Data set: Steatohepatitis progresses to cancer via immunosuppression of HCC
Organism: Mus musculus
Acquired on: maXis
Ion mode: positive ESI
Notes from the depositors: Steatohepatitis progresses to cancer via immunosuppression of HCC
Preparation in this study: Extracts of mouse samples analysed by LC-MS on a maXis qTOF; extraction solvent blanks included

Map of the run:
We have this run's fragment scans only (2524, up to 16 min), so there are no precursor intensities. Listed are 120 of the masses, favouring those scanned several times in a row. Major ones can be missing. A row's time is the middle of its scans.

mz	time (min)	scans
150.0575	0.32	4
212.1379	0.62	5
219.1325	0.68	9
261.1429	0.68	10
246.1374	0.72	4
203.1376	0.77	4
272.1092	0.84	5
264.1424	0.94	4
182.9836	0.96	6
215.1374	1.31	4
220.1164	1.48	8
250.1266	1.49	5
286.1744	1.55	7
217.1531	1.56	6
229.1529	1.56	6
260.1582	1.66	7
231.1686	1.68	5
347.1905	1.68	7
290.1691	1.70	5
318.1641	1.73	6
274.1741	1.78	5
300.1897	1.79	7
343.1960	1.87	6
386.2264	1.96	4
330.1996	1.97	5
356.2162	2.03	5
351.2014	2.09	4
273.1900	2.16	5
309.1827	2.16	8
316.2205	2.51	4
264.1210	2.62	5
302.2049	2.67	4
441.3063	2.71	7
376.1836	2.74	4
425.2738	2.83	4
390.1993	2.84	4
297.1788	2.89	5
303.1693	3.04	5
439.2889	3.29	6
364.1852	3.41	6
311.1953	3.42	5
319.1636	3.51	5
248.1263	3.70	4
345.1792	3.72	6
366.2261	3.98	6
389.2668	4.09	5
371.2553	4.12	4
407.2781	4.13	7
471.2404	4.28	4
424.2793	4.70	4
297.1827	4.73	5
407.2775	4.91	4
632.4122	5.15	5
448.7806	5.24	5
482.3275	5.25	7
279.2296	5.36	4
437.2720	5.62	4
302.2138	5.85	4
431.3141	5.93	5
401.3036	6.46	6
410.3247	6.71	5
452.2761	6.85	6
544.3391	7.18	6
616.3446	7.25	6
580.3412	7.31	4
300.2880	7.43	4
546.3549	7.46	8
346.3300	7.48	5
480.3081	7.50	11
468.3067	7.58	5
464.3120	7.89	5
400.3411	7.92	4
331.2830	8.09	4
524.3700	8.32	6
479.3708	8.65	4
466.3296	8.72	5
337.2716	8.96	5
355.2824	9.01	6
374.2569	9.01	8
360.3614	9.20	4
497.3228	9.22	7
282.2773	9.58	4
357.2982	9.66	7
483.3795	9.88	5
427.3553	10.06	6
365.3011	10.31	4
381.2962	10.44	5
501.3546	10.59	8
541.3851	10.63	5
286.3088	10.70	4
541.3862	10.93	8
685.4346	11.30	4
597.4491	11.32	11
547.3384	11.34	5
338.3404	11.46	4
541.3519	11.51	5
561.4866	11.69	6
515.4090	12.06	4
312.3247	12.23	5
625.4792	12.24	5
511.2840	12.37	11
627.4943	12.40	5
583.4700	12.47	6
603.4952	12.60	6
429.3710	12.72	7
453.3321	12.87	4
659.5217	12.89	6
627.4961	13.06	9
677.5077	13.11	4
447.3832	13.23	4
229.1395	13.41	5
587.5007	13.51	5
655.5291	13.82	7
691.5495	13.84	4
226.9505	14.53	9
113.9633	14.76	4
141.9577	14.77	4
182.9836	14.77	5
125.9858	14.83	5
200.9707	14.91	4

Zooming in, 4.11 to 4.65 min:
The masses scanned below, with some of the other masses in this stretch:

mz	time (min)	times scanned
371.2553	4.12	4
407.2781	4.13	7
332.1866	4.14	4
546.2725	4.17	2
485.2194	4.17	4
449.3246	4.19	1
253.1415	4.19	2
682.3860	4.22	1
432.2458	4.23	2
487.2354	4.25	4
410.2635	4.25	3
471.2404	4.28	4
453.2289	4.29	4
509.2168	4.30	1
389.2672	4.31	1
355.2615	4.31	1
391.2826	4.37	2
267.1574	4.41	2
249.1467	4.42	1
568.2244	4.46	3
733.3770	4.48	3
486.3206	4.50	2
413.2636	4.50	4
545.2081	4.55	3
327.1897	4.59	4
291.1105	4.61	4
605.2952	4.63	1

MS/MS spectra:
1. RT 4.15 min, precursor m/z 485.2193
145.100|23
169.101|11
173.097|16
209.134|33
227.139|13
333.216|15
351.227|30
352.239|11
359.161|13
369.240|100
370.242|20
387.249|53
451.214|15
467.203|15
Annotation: Ion formula probably C24H37O8S+. A better scan would help confirm this.

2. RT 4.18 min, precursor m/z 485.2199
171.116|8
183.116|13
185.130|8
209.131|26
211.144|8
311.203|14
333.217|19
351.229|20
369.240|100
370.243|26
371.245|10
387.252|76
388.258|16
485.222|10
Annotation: Ion formula probably C24H37O8S+. A better scan would help confirm this. Some main peaks are unassigned, so the spectrum may be mixed.

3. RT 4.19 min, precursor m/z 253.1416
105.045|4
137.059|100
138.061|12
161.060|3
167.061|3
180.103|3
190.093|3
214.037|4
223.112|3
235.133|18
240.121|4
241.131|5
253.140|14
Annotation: C14H21O4+; most likely C14H20O4 as [M+H]+. No structure assigned. A better scan would help confirm this. (p = 0.72).
Assigned peaks: m/z 253.140 C14H21O4+ (precursor); m/z 235.133 C14H19O3+ (H2O lost); m/z 137.059 C8H9O2+

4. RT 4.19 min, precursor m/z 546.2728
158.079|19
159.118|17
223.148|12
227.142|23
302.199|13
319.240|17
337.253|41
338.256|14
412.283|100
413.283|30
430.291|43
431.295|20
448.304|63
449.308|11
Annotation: C26H44NO9S+; most likely C26H43NO9S as [M+H]+. No structure assigned. (p = 0.75).
Candidates for C26H43NO9S [M+H]+, with the chance of each: CC(CCC(=O)NCC(=O)O)C1CCC2C3C(O)CC4CC(OS(=O)(=O)O)CCC4(C)C3CC(O)C12C (31%); CC(CCC(=O)NCC(=O)O)C1CCC2C3C(OS(=O)(=O)O)CC4CC(O)CCC4(C)C3CC(O)C12C (20%); none of these (49%)
Assigned peaks: m/z 448.304 C26H42NO5+ (H2O4S lost); m/z 412.283 C23H42NO3S+; m/z 319.240 C24H31+; m/z 302.199 C23H26+•; m/z 227.142 C16H19O+; m/z 223.148 C17H19+

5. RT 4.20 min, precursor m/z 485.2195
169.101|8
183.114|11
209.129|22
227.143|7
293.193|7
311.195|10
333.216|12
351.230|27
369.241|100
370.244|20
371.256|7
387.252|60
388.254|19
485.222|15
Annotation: Ion formula probably C24H37O8S+. A better scan would help confirm this. (p = 0.76).
Assigned peaks: m/z 485.222 C24H37O8S+ (precursor); m/z 387.252 C24H35O4+ (H2O4S lost); m/z 369.241 C21H37O3S+; m/z 227.143 C16H19O+; m/z 169.101 C13H13+

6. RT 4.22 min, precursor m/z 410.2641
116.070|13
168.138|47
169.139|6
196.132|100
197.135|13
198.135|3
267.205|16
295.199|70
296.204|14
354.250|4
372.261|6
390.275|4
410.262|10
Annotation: C21H36N3O5+; most likely C21H35N3O5 as [M+H]+. No structure assigned. (p = 0.97).
Assigned peaks: m/z 410.262 C21H36N3O5+ (precursor); m/z 295.199 C16H27N2O3+; m/z 267.205 C15H27N2O2+; m/z 196.132 C11H18NO2+; m/z 168.138 C10H18NO+; m/z 116.070 C5H10NO2+

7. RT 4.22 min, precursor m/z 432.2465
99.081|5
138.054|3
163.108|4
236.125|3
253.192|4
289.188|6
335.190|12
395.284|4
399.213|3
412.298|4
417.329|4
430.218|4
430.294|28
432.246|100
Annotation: Elutes with scan 6, and together they fit one molecule, C21H35N3O5, as [M+H]+ there and [M+Na]+ here. So this ion is probably C21H35N3NaO5+.

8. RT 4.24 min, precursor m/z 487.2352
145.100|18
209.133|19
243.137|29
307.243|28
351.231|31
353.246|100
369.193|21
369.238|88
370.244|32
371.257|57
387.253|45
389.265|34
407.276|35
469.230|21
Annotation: Ion formula probably C24H39O8S+. Some main peaks are unassigned, so the spectrum may be mixed.

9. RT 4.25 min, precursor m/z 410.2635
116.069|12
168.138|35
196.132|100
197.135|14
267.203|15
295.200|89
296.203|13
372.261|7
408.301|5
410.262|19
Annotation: C21H36N3O5+; most likely C21H35N3O5 as [M+H]+. No structure assigned. (p = 0.99).
Assigned peaks: m/z 410.262 C21H36N3O5+ (precursor); m/z 295.200 C16H27N2O3+; m/z 196.132 C11H18NO2+; m/z 168.138 C10H18NO+; m/z 116.069 C5H10NO2+

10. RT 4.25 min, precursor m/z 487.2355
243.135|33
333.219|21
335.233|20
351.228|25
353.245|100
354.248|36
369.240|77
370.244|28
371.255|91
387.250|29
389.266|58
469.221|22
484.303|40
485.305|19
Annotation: Ion formula probably C24H39O8S+. A better scan would help confirm this. Some main peaks are unassigned, so the spectrum may be mixed.

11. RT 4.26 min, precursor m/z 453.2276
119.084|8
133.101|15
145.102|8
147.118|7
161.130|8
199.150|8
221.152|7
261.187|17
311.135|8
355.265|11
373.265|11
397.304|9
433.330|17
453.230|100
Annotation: Ion formula probably C24H37O6S+. This ion alone may not settle the call.

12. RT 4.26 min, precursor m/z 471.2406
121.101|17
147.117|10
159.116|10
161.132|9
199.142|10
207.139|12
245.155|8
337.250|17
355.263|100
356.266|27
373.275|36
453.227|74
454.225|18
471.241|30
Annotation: Ion formula probably C24H39O7S+. (p = 0.63).
Assigned peaks: m/z 471.241 C24H39O7S+ (precursor); m/z 453.227 C24H37O6S+ (H2O lost); m/z 355.263 C21H39O2S+; m/z 245.155 C13H25O2S+; m/z 207.139 C10H23O2S+; m/z 161.132 C12H17+; m/z 159.116 C12H15+; m/z 147.117 C11H15+; m/z 121.101 C9H13+

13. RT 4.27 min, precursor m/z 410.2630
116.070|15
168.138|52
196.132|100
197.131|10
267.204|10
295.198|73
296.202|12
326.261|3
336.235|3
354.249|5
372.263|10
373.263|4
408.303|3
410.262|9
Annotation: C21H36N3O5+; most likely C21H35N3O5 as [M+H]+. No structure assigned. (p = 0.97).
Assigned peaks: m/z 410.262 C21H36N3O5+ (precursor); m/z 295.198 C16H27N2O3+; m/z 267.204 C15H27N2O2+; m/z 197.131 C15H17+; m/z 196.132 C11H18NO2+; m/z 168.138 C10H18NO+; m/z 116.070 C5H10NO2+

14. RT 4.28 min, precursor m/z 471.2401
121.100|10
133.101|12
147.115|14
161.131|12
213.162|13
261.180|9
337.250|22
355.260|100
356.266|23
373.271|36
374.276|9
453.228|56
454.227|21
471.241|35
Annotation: Ion formula probably C24H39O7S+.

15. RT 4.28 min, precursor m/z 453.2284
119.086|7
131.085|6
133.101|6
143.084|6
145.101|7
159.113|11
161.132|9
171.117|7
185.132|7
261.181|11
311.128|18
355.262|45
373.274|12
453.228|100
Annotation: Ion formula probably C24H37O6S+. This ion alone may not settle the call. (p = 0.75).
Assigned peaks: m/z 453.228 C24H37O6S+ (precursor); m/z 373.274 C24H37O3+ (SO3 lost); m/z 355.262 C24H35O2+ (H2O4S lost); m/z 311.128 C16H23O4S+; m/z 185.132 C14H17+; m/z 161.132 C12H17+; m/z 145.101 C11H13+; m/z 143.084 C11H11+; m/z 133.101 C10H13+; m/z 131.085 C10H11+; m/z 119.086 C9H11+

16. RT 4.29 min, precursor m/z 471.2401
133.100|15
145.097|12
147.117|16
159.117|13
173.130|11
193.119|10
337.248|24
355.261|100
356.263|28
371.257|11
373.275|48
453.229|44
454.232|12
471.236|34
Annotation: Ion formula probably C24H39O7S+. Some main peaks are unassigned, so the spectrum may be mixed.

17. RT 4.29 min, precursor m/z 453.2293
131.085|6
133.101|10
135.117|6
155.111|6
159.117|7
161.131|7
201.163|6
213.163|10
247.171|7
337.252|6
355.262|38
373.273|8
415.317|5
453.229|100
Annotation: Ion formula probably C24H37O6S+. This ion alone may not settle the call. (p = 0.75).
Assigned peaks: m/z 453.229 C24H37O6S+ (precursor); m/z 373.273 C24H37O3+ (SO3 lost); m/z 355.262 C24H35O2+ (H2O4S lost); m/z 247.171 C13H27O2S+; m/z 213.163 C16H21+; m/z 201.163 C15H21+; m/z 161.131 C12H17+; m/z 159.117 C12H15+; m/z 135.117 C10H15+; m/z 133.101 C10H13+; m/z 131.085 C10H11+

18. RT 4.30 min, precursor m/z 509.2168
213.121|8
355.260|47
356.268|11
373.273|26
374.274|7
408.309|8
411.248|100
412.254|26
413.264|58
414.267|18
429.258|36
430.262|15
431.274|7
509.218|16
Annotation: Ion formula probably C24H38NaO8S+. (p = 0.64).
Candidates for C24H38O8S [M+Na]+, with the chance of each: CC(CCC(=O)O)C1CCC2C3C(OS(=O)(=O)O)CC4CC(=O)CCC4(C)C3CC(O)C12C (35%); none of these (65%)
Assigned peaks: m/z 509.218 C24H38NaO8S+ (precursor); m/z 429.258 C24H38NaO5+ (SO3 lost); m/z 413.264 C24H38NaO4+ (O4S lost); m/z 411.248 C24H36NaO4+ (H2O4S lost); m/z 356.268 C22H37NaO2+•; m/z 355.260 C22H36NaO2+

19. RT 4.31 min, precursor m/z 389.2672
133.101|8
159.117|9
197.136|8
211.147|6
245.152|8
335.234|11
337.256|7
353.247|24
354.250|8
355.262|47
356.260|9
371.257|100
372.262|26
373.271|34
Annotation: Composition C24H37O4+; not identified further. (p = 1.00).
Assigned peaks: m/z 371.257 C24H35O3+ (H2O lost); m/z 353.247 C24H33O2+ (2 H2O lost); m/z 335.234 C24H31O+ (3 H2O lost); m/z 245.152 C16H21O2+; m/z 211.147 C16H19+; m/z 159.117 C12H15+; m/z 133.101 C10H13+

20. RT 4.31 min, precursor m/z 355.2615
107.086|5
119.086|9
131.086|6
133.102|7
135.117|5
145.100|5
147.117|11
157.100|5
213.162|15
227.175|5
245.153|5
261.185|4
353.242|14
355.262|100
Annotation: Composition C24H35O2+; not identified further. (p = 0.99).
Candidates for C24H38O4 [M+H-2H2O]+, with the chance of each: CC(CCC(=O)O)C1CCC2C3C(O)CC4CCC=CC4(C)C3CC(O)C12C (6%); Apocholic acid, CC(CCC(=O)O)C1CCC2=C3CCC4CC(O)CCC4(C)C3CC(O)C21C (4%); none of these (90%)
Assigned peaks: m/z 355.262 C24H35O2+ (precursor); m/z 261.185 C17H25O2+ (C7H10 lost); m/z 245.153 C16H21O2+; m/z 213.162 C16H21+; m/z 157.100 C12H13+; m/z 147.117 C11H15+; m/z 145.100 C11H13+; m/z 135.117 C10H15+; m/z 133.102 C10H13+; m/z 131.086 C10H11+; m/z 107.086 C8H11+

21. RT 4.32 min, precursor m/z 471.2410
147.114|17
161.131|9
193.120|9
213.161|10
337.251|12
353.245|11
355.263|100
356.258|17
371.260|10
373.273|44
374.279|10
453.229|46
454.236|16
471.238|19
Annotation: Ion formula probably C24H39O7S+. (p = 0.78).
Assigned peaks: m/z 471.238 C24H39O7S+ (precursor); m/z 454.236 C24H38O6S+•; m/z 453.229 C24H37O6S+ (H2O lost); m/z 374.279 C24H38O3+•; m/z 373.273 C24H37O3+ (H2O4S lost); m/z 371.260 C21H39O3S+ (C3O4 lost); m/z 355.263 C21H39O2S+; m/z 213.161 C16H21+; m/z 193.120 C12H17O2+; m/z 161.131 C12H17+

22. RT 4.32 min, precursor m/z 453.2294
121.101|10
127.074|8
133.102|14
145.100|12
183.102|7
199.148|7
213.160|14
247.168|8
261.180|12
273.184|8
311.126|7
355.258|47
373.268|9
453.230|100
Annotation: Ion formula probably C24H37O6S+. This ion alone may not settle the call.

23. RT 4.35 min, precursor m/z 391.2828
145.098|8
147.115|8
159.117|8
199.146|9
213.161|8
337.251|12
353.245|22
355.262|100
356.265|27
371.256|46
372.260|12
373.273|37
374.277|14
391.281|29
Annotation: Composition C24H39O4+; not identified further. (p = 1.00).
Assigned peaks: m/z 391.281 C24H39O4+ (precursor); m/z 373.273 C24H37O3+ (H2O lost); m/z 355.262 C24H35O2+ (2 H2O lost); m/z 337.251 C24H33O+ (3 H2O lost); m/z 199.146 C15H19+; m/z 159.117 C12H15+

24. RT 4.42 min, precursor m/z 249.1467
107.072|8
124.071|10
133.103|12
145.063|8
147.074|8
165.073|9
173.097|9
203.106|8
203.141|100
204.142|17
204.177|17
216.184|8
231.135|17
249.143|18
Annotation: Composition C15H21O3+; not identified further. (p = 0.92).
Assigned peaks: m/z 203.141 C14H19O+ (CH2O2 lost); m/z 203.106 C13H15O2+ (C2H6O lost)

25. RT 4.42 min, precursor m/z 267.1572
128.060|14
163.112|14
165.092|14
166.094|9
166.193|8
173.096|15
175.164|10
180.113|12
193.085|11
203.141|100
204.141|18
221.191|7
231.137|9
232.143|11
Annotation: C15H23O4+; most likely C15H22O4 as [M+H]+. No structure assigned. (p = 0.78).
Assigned peaks: m/z 231.137 C15H19O2+ (2 H2O lost); m/z 203.141 C14H19O+ (CH2O2 + H2O lost); m/z 193.085 C11H13O3+ (C4H10O lost); m/z 180.113 C11H16O2+•; m/z 173.096 C12H13O+; m/z 163.112 C11H15O+

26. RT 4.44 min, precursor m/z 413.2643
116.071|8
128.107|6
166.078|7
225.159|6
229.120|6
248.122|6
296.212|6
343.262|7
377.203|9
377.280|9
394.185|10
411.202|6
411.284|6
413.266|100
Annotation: Ion formula probably C24H38NaO4+. A better scan would help confirm this.

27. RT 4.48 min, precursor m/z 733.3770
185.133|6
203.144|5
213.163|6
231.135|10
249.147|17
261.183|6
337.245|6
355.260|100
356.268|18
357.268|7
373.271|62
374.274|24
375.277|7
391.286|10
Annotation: Ion formula probably C39H57O13+. (p = 0.57).
Assigned peaks: m/z 373.271 C24H37O3+; m/z 356.268 C24H36O2+•; m/z 355.260 C24H35O2+; m/z 261.183 C17H25O2+; m/z 249.147 C15H21O3+; m/z 213.163 C16H21+

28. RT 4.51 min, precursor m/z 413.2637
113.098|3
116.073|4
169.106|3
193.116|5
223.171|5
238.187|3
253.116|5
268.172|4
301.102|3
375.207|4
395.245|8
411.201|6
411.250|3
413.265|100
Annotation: Ion formula probably C24H38NaO4+. A better scan would help confirm this.

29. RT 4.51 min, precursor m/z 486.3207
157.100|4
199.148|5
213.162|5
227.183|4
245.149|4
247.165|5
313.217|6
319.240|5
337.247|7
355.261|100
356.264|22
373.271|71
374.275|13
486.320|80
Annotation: Ion formula probably C29H44NO5+. (p = 0.51).
Assigned peaks: m/z 486.320 C29H44NO5+ (precursor); m/z 373.271 C24H37O3+; m/z 355.261 C24H35O2+; m/z 319.240 C24H31+; m/z 213.162 C16H21+; m/z 199.148 C15H19+

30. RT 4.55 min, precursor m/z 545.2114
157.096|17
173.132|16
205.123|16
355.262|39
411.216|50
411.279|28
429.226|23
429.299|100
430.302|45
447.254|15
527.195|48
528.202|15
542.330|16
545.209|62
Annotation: Fragments with one fitting formula: 173.132 C13H17+. Formula: undetermined. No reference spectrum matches.

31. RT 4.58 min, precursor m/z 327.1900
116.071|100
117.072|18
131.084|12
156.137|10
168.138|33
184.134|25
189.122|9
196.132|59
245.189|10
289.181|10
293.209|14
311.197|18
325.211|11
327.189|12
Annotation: Ion formula probably C16H27N2O5+. (p = 0.59).
Assigned peaks: m/z 327.189 C16H27N2O5+ (precursor); m/z 196.132 C11H18NO2+; m/z 189.122 C8H17N2O3+; m/z 168.138 C10H18NO+; m/z 156.137 C9H18NO+; m/z 131.084 C10H11+; m/z 116.071 C5H10NO2+

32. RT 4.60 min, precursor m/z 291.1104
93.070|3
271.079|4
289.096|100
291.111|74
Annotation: Ion formula probably C18H15N2O2+.

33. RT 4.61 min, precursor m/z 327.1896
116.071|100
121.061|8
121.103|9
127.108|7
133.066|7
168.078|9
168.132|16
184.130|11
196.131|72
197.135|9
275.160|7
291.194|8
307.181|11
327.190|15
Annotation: C16H27N2O5+; most likely C16H26N2O5 as [M+H]+. No structure assigned. A better scan would help confirm this. (p = 0.78).
Assigned peaks: m/z 327.190 C16H27N2O5+ (precursor); m/z 275.160 C12H23N2O5+ (C4H4 lost); m/z 196.131 C11H18NO2+; m/z 121.061 C3H9N2O3+; m/z 116.071 C5H10NO2+

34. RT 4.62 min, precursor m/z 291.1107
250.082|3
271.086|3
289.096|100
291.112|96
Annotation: Ion formula probably C18H15N2O2+.

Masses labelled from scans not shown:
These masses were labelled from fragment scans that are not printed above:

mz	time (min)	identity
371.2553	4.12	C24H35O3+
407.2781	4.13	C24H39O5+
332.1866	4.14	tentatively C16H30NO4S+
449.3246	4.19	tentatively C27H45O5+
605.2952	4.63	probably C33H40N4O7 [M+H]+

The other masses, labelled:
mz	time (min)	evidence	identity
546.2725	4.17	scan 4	probably C26H43NO9S [M+H]+
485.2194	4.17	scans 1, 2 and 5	tentatively C24H37O8S+
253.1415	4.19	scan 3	probably C14H20O4 [M+H]+
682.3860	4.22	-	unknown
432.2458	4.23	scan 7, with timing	probably [M+Na]+ of the molecule that gives 410.2635 (C21H35N3O5)
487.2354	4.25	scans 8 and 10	tentatively C24H39O8S+ (the spectrum may be mixed)
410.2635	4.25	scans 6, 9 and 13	probably C21H35N3O5 [M+H]+
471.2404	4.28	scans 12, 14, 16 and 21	tentatively C24H39O7S+
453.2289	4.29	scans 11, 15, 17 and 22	tentatively C24H37O6S+
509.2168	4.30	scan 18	tentatively C24H38NaO8S+
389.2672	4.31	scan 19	C24H37O4+
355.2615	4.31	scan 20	C24H35O2+
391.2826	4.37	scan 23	C24H39O4+
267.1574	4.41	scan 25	probably C15H22O4 [M+H]+
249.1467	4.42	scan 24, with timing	probably [M+H-H2O]+ of the molecule that gives 267.1574 (C15H22O4)
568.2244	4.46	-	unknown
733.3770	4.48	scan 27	tentatively C39H57O13+
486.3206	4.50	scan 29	tentatively C29H44NO5+
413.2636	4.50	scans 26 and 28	tentatively C24H38NaO4+
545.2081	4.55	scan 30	unknown
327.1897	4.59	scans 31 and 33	probably C16H26N2O5 [M+H]+
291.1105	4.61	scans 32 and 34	tentatively C18H15N2O2+

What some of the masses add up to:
- At 4.25 min, 2 masses probably come from one molecule, C21H35N3O5: 410.2635 [M+H]+ and 432.2458 [M+Na]+.
- At 4.41 min, 2 masses probably come from one molecule, C15H22O4: 267.1574 [M+H]+ and 249.1467 [M+H-H2O]+.